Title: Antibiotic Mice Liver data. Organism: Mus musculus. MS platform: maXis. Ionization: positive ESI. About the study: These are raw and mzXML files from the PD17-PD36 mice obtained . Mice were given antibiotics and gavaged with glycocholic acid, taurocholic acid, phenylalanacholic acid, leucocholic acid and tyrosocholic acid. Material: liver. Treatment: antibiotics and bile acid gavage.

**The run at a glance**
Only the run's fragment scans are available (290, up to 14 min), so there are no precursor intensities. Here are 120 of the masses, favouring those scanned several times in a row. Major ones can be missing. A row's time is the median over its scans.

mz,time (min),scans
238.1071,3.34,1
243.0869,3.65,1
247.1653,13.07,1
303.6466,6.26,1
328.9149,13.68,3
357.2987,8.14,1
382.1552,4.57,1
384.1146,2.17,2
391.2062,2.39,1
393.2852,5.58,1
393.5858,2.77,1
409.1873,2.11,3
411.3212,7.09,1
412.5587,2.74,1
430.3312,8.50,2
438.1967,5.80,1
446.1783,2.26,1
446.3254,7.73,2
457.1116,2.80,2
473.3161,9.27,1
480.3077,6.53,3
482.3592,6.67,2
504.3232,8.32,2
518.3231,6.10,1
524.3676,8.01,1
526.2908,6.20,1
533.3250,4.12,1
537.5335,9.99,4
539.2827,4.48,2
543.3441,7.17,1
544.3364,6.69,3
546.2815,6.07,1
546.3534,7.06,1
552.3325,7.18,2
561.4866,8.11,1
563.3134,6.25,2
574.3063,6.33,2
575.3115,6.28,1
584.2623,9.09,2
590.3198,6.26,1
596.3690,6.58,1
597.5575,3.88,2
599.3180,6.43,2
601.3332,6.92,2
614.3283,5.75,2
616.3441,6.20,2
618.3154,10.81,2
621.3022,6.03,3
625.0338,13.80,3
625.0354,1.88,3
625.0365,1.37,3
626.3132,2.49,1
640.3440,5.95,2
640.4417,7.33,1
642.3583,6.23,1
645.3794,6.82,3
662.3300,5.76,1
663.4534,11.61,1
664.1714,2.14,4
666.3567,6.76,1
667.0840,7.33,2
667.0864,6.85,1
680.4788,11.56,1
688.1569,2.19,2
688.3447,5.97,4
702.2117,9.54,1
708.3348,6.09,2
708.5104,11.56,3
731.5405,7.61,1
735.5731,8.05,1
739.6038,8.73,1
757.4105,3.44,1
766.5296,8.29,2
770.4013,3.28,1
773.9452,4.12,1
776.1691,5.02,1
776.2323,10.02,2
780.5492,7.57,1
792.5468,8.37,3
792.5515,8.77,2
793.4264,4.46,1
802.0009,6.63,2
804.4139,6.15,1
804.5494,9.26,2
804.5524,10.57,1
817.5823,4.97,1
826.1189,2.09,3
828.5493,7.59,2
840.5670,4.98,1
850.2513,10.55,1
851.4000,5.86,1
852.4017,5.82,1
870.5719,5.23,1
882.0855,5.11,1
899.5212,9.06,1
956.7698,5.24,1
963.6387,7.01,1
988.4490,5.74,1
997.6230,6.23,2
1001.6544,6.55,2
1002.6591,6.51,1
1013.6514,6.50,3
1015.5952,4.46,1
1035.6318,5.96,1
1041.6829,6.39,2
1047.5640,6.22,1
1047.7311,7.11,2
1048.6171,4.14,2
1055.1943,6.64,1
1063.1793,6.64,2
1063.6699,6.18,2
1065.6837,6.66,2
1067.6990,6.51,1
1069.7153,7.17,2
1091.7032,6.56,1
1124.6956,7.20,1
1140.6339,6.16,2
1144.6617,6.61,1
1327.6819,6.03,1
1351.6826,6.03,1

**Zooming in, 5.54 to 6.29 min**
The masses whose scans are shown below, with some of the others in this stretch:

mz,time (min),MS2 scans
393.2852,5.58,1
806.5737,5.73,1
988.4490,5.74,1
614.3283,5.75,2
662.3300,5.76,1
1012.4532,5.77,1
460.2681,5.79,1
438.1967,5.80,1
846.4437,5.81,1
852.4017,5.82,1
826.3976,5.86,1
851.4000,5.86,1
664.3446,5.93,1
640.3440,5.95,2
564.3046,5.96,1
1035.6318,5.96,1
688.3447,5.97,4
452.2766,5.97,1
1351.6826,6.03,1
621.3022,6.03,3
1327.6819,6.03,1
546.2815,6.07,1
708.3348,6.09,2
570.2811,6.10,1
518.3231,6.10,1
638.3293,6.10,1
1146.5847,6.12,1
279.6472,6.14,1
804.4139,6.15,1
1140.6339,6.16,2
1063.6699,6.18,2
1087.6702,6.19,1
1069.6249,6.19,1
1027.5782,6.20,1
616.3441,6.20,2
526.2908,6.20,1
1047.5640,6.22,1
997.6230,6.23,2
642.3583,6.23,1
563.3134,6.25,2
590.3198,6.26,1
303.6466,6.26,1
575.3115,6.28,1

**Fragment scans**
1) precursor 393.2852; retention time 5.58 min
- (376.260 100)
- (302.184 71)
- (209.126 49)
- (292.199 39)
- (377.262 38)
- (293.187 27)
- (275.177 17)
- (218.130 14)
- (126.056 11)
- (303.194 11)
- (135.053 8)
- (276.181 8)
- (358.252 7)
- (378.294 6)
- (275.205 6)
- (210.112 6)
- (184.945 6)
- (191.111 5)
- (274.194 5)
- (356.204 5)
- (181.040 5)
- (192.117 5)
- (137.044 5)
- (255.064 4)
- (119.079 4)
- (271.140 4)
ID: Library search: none. No confident formula. Precursor loses NH3 to 376.260. By mass alone: 126.056 C6H8NO2+.

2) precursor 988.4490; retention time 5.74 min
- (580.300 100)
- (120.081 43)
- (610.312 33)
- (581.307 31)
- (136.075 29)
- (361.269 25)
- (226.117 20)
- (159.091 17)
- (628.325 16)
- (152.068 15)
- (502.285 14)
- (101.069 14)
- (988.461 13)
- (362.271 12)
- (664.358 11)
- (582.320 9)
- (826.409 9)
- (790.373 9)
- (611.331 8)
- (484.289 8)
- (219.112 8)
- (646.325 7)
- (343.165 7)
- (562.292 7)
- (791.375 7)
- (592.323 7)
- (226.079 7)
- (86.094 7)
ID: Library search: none. No confident formula. By mass alone: 159.091 C10H11N2+, 120.081 C8H10N+.

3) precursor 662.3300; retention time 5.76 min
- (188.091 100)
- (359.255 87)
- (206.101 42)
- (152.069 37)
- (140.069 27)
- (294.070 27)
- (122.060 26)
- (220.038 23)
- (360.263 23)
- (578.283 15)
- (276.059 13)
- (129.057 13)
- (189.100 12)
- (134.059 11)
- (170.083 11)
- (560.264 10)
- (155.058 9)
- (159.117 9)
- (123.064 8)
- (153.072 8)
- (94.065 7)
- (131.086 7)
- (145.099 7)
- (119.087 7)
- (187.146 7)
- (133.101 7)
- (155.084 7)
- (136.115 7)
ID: Best ion formula, uncertain: C31H53NO12P+. Estimated probability 0.67.
Candidates for C31H52NO12P [M+H]+, with the chance of each: CCC=CCC=CCC=CCC=CCC=CCCCC(=O)OCC(O)COP(=O)(O)OCCNCC1(O)OCC(O)C(O)C1O (in silico) (0.11); CCC=CCC=CCC=CCC=CCC=CCCCC(=O)OC(CO)COP(=O)(O)OCCNCC1(O)OCC(O)C(O)C1O (in silico) (0.05); something else (0.84)
Fragment ions: 94.065: C6H8N+; 122.060: C7H8NO+; 129.057: C9H7N+•; 133.101: C10H13+; 140.069: C7H10NO2+; 152.069: C8H10NO2+; 155.084: C12H11+; 159.117: C12H15+; 188.091: C8H14NO4+; 206.101: C8H16NO5+; 359.255: C23H35O3+; 360.263: C19H39NO3P+

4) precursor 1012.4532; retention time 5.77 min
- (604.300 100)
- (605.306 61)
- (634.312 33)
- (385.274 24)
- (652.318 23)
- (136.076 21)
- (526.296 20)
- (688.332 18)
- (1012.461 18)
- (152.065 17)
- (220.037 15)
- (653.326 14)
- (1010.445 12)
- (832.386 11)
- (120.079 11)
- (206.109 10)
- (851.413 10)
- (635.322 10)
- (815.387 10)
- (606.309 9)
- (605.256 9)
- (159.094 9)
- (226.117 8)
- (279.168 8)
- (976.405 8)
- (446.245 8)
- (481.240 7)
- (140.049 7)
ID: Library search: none. No confident formula. Precursor loses C6H12O6 to 832.386.

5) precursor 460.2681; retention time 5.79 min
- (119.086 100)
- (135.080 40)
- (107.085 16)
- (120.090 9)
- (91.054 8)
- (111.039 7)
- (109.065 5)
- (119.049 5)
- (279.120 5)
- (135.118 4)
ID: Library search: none. No confident formula. By mass alone: 119.086 C9H11+, 107.085 C8H11+, 91.054 C7H7+.

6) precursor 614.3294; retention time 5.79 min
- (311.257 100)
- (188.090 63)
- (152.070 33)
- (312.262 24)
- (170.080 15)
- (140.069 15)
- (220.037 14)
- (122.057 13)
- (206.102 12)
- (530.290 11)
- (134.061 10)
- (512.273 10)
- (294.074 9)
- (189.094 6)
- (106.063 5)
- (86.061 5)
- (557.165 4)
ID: Likely formula C27H52NO12P ([M+H]+, ion C27H53NO12P+). Estimated probability 0.89. Likely class: Glycerophospholipids.
Candidates for C27H52NO12P [M+H]+, with the chance of each: CCCCCCC=CCCCCCCCC(=O)OCC(O)COP(=O)(O)OCCNCC1(O)OCC(O)C(O)C1O (in silico) (0.13); CCCCCCC=CCCCCCCCC(=O)OC(CO)COP(=O)(O)OCCNCC1(O)OCC(O)C(O)C1O (in silico) (0.06); something else (0.81)
Fragment ions: 134.061: C8H8NO+; 152.070: C8H10NO2+; 170.080: C8H12NO3+; 206.102: C8H16NO5+; 220.037: C7H11NO5P+; 311.257: C19H35O3+

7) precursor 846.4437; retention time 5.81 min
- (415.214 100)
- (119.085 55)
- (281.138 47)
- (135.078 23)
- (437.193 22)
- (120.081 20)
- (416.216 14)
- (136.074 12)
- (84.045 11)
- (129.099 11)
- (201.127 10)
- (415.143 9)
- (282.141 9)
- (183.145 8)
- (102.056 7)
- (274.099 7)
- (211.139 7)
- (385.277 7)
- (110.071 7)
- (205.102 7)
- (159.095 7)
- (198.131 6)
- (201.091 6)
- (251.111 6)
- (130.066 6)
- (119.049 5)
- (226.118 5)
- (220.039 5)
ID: Best ion formula, uncertain: C48H64NO12+. Another ion of the same compound would help confirm this. Estimated probability 0.67.
Fragment ions: 84.045: C4H6NO+; 119.049: C8H7O+; 119.085: C9H11+; 120.081: C8H10N+; 130.066: C9H8N+; 136.074: C8H10NO+; 201.091: C13H13O2+; 201.127: C14H17O+; 251.111: C10H19O7+; 281.138: C15H21O5+; 437.193: C26H29O6+

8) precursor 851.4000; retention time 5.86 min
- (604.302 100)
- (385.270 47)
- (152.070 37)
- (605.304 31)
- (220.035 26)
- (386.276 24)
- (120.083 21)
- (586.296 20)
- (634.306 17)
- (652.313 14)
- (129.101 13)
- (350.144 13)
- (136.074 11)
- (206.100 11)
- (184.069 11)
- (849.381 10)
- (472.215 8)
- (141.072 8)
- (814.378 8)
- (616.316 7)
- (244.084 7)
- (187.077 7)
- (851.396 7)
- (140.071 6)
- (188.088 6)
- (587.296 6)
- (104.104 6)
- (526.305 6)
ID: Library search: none. No confident formula. By mass alone: 152.070 C8H10NO2+, 140.071 C7H10NO2+.

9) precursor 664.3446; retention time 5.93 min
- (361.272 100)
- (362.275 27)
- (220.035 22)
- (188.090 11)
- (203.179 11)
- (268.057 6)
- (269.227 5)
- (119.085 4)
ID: Likely formula C31H54NO12P ([M+H]+, ion C31H55NO12P+). Estimated probability 0.79.
Candidates for C31H54NO12P [M+H]+, with the chance of each: CCCCCC=CCC=CCC=CCC=CCCCC(=O)OC(CO)COP(=O)(O)OCCNCC1(O)OCC(O)C(O)C1O (in silico) (0.15); CCCCCC=CCC=CCC=CCC=CCCCC(=O)OCC(O)COP(=O)(O)OCCNCC1(O)OCC(O)C(O)C1O (in silico) (0.05); something else (0.80)
Fragment ions: 119.085: C9H11+; 203.179: C15H23+; 220.035: C7H11NO5P+; 268.057: C8H15NO7P+; 269.227: C20H29+; 361.272: C23H37O3+

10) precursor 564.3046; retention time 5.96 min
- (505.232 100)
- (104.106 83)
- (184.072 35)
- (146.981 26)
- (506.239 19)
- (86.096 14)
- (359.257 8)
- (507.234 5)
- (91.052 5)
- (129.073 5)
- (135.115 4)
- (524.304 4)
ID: Probably LPC 20:5, C28H48NO7P, as [M+Na]+. Estimated probability 0.70.
Fragment ions: 86.096: C5H12N+; 104.106: C5H14NO+; 146.981: C2H5NaO4P+; 359.257: C23H35O3+; 505.232: C25H39NaO7P+ (loss of C3H9N); 506.239: C25H40NaO7P+•

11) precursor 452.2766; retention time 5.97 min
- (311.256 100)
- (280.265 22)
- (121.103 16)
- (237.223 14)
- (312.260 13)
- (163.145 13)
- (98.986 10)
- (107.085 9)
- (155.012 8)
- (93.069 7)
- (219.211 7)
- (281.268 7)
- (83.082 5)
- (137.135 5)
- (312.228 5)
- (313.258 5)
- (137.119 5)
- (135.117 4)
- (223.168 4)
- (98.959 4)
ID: Lipid: LPE 16:1 (C21H42NO7P, [M+H]+).
Fragment ions: 93.069: C7H9+; 107.085: C8H11+; 135.117: C10H15+; 219.211: C16H27+; 223.168: C14H23O2+; 311.256: C19H35O3+; 312.228: C14H35NO4P+

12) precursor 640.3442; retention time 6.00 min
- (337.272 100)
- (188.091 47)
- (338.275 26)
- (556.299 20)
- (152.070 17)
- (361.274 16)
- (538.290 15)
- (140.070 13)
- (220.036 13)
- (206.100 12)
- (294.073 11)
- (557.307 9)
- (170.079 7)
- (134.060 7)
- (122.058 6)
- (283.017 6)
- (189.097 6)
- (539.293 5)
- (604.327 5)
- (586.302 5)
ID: Likely formula C29H54NO12P ([M+H]+, ion C29H55NO12P+). Estimated probability 0.96.
Candidates for C29H54NO12P [M+H]+, with the chance of each: CCCCCC=CCC=CCCCCCCCC(=O)OCC(O)COP(=O)(O)OCCNCC1(O)OCC(O)C(O)C1O (0.44); CCCCCC=CCC=CCCCCCCCC(=O)OC(CO)COP(=O)(O)OCCNCC1(O)OCC(O)C(O)C1O (0.27); Hexosyl LPE 18:2, CCCCCC=CCC=CCCCCCCCC(=O)OC(CO)COP(=O)(O)OCCNC1OC(CO)C(O)C(O)C1O (0.06); something else (0.23)
Fragment ions: 134.060: C8H8NO+; 140.070: C7H10NO2+; 152.070: C8H10NO2+; 188.091: C8H14NO4+; 220.036: C7H11NO5P+; 294.073: C10H17NO7P+; 337.272: C21H37O3+; 361.274: C23H37O3+; 538.290: C28H45NO7P+; 557.307: C25H50O11P+ (loss of C4H5NO)

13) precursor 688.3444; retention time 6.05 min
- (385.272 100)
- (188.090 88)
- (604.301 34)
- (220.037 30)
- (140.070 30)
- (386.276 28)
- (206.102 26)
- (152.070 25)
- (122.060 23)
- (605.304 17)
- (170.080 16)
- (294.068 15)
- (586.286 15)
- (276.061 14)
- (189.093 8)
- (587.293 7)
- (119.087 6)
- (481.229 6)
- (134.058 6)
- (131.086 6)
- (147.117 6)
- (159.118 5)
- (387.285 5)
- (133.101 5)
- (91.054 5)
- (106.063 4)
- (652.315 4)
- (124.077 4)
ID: Tentatively CCC=CCC=CCC=CCC=CCC=CCC=CCCC(=O)OC(CO)COP(=O)(O)OCCNCC1(O)OCC(O)C(O)C1O or a related isomer (C33H54NO12P, [M+H]+). Estimated probability 0.51.
Candidates for C33H54NO12P [M+H]+, with the chance of each: CCC=CCC=CCC=CCC=CCC=CCC=CCCC(=O)OC(CO)COP(=O)(O)OCCNCC1(O)OCC(O)C(O)C1O (0.37); CCC=CCC=CCC=CCC=CCC=CCC=CCCC(=O)OCC(O)COP(=O)(O)OCCNCC1(O)OCC(O)C(O)C1O (0.33); something else (0.30)
Fragment ions: 91.054: C7H7+; 122.060: C7H8NO+; 133.101: C10H13+; 140.070: C7H10NO2+; 147.117: C11H15+; 152.070: C8H10NO2+; 170.080: C8H12NO3+; 188.090: C8H14NO4+; 206.102: C8H16NO5+; 220.037: C7H11NO5P+; 276.061: C10H15NO6P+; 587.293: C29H48O10P+; 604.301: C32H47NO8P+; 605.304: C29H50O11P+ (loss of C4H5NO)

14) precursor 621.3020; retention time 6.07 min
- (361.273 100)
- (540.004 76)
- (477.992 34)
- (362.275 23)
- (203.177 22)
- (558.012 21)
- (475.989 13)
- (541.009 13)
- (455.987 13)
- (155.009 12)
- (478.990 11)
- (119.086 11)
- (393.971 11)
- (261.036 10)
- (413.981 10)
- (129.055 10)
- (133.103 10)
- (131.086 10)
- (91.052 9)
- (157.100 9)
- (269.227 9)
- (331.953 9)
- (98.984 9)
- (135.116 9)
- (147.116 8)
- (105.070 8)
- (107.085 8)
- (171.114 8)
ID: Tentatively the lipid LPI 20:4 (C29H49O12P, [M+H]+). Some main peaks are unassigned, so the spectrum may be mixed.

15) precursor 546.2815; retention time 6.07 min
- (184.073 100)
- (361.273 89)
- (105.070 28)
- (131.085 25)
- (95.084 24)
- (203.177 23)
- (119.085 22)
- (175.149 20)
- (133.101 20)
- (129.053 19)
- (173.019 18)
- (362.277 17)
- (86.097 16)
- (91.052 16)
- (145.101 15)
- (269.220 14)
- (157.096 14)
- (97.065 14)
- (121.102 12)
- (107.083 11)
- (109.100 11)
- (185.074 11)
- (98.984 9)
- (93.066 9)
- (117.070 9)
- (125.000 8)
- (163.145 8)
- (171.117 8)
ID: Tentatively the lipid LPS 20:4 (C26H44NO9P, [M+H]+). Estimated probability 0.66.
Fragment ions: 97.065: C6H9O+; 98.984: H4O4P+; 105.070: C8H9+; 109.100: C8H13+; 117.070: C9H9+; 119.085: C9H11+; 125.000: C2H6O4P+; 129.053: C6H9O3+; 131.085: C10H11+; 133.101: C10H13+; 145.101: C11H13+; 171.117: C13H15+; 361.273: C23H37O3+

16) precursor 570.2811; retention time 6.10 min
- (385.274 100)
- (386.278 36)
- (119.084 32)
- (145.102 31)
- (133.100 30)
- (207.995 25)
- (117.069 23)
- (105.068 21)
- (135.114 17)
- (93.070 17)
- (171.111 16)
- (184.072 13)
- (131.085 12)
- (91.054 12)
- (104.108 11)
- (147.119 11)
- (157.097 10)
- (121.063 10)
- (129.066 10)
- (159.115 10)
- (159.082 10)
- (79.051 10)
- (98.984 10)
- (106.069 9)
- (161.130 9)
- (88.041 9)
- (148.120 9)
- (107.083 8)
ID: Probably LPS 22:6, C28H44NO9P, as [M+H]+. Estimated probability 0.76.
Fragment ions: 91.054: C7H7+; 93.070: C7H9+; 98.984: H4O4P+; 117.069: C9H9+; 121.063: C8H9O+; 131.085: C10H11+; 133.100: C10H13+; 159.115: C12H15+; 385.274: C25H37O3+

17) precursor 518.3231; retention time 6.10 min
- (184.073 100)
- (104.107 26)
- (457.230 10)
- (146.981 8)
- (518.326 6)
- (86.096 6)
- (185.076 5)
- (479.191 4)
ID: Likely formula C26H48NO7P ([M+H]+, ion C26H49NO7P+). Estimated probability 0.86. Likely class: Glycerophospholipids.
Fragment ions: 86.096: C5H12N+; 104.107: C5H14NO+; 518.326: C26H49NO7P+ (precursor)

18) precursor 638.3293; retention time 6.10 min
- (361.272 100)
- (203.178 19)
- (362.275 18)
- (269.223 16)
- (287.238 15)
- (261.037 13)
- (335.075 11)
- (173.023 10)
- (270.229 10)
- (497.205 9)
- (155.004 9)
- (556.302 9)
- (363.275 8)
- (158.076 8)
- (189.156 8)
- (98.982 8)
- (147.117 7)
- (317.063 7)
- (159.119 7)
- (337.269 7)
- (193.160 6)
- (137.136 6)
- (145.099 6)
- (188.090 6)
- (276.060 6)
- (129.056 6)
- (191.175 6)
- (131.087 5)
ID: Comes out with scan 14, and the two masses fit one molecule, C29H49O12P, as [M+H]+ there and [M+NH4]+ here. Probably LPI 20:4, C29H49O12P, as [M+NH4]+. Estimated probability 0.76.
Fragment ions: 147.117: C11H15+; 203.178: C15H23+; 287.238: C20H31O+; 361.272: C23H37O3+; 556.302: C28H47NO8P+

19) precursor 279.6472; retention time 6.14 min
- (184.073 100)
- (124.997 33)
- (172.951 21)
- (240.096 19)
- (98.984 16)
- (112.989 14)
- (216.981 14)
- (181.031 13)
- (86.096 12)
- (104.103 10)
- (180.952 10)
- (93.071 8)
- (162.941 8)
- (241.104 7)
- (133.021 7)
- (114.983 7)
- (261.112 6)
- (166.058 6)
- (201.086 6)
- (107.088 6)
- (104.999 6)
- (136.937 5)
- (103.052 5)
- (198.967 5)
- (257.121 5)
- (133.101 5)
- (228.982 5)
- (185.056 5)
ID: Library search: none. No confident formula.

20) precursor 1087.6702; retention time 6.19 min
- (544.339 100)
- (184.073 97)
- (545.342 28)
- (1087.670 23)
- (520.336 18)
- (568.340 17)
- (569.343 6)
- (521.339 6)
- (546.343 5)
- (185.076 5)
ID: The ion is C56H101N2O14P2+. Some main peaks are unassigned, so the spectrum may be mixed.

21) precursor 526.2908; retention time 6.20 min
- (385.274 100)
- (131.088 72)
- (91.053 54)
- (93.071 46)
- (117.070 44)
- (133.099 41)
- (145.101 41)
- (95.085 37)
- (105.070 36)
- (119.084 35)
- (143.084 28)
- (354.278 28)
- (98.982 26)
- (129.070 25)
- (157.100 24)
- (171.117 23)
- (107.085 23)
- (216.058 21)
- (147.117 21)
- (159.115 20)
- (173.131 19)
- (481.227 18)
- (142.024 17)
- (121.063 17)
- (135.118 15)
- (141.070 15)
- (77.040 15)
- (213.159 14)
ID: The ion is C27H45NO7P+. Estimated probability 0.98.
Fragment ions: 95.085: C7H11+; 105.070: C8H9+; 107.085: C8H11+; 117.070: C9H9+; 129.070: C10H9+; 141.070: C11H9+; 145.101: C11H13+; 147.117: C11H15+; 157.100: C12H13+; 159.115: C12H15+; 171.117: C13H15+; 173.131: C13H17+; 354.278: C24H36NO+; 385.274: C25H37O3+

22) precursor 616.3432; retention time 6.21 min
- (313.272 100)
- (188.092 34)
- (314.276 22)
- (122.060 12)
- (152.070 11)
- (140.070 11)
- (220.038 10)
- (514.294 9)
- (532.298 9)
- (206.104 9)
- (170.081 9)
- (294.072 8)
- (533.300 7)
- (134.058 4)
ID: Likely formula C27H54NO12P ([M+H]+, ion C27H55NO12P+). Estimated probability 0.90. Likely class: Glycerophospholipids.
Candidates for C27H54NO12P [M+H]+, with the chance of each: CCCCCCCCCCCCCCCC(=O)OCC(O)COP(=O)(O)OCCNCC1(O)OCC(O)C(O)C1O (0.23); CCCCCCCCCCCCCCCC(=O)OC(CO)COP(=O)(O)OCCNCC1(O)OCC(O)C(O)C1O (0.09); something else (0.68)
Fragment ions: 122.060: C7H8NO+; 140.070: C7H10NO2+; 152.070: C8H10NO2+; 170.081: C8H12NO3+; 188.092: C8H14NO4+; 294.072: C10H17NO7P+; 313.272: C19H37O3+; 514.294: C26H45NO7P+

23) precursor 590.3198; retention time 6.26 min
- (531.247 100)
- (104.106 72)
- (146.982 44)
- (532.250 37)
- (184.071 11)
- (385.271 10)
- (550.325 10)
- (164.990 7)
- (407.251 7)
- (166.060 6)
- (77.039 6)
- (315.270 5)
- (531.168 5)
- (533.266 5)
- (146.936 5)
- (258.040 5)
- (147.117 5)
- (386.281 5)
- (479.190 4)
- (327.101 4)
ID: Tentatively the lipid LPC 22:6 (C30H50NO7P, [M+Na]+). Estimated probability 0.61.
Fragment ions: 77.039: C6H5+; 104.106: C5H14NO+; 146.982: C2H5NaO4P+; 147.117: C11H15+; 531.247: C27H41NaO7P+ (loss of C3H9N)

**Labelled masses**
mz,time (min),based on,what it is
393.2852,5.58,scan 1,unknown
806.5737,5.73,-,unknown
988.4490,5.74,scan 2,unknown
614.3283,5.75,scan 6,probably C27H52NO12P [M+H]+
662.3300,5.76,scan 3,tentatively C31H53NO12P+
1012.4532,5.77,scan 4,unknown
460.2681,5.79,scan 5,unknown
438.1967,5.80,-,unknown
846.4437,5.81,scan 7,tentatively C48H64NO12+
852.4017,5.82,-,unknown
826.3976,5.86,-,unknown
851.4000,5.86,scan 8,unknown
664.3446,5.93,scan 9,probably C31H54NO12P [M+H]+
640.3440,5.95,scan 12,probably C29H54NO12P [M+H]+
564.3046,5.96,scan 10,"likely LPC 20:5, C28H48NO7P [M+Na]+"
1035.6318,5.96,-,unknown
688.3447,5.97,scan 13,"tentatively CCC=CCC=CCC=CCC=CCC=CCC=CCCC(=O)OC(CO)COP(=O)(O)OCCNCC1(O)OCC(O)C(O)C1O or an isomer, C33H54NO12P [M+H]+"
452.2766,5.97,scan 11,"LPE 16:1, C21H42NO7P [M+H]+"
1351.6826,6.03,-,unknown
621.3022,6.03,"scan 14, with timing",probably [M+H]+ of the molecule that gives 638.3293 (likely LPI 20:4)
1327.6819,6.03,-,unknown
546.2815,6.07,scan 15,"tentatively LPS 20:4, C26H44NO9P [M+H]+"
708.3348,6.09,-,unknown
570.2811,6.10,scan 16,"likely LPS 22:6, C28H44NO9P [M+H]+"
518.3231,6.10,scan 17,probably C26H48NO7P [M+H]+
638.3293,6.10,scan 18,"likely LPI 20:4, C29H49O12P [M+NH4]+"
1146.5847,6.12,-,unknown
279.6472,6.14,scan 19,unknown
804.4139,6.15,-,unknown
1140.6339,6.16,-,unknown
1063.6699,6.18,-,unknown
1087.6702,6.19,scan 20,probably C56H101N2O14P2+ (the spectrum may be mixed)
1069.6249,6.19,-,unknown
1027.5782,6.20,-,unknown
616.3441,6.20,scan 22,probably C27H54NO12P [M+H]+
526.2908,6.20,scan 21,C27H45NO7P+
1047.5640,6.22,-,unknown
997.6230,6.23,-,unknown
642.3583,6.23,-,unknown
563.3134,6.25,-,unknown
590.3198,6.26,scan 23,"tentatively LPC 22:6, C30H50NO7P [M+Na]+"
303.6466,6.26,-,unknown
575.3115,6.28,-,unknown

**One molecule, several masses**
- At 6.10 min, 2 masses probably come from one molecule, likely LPI 20:4 (C29H49O12P): 638.3293 [M+NH4]+ and 621.3022 [M+H]+.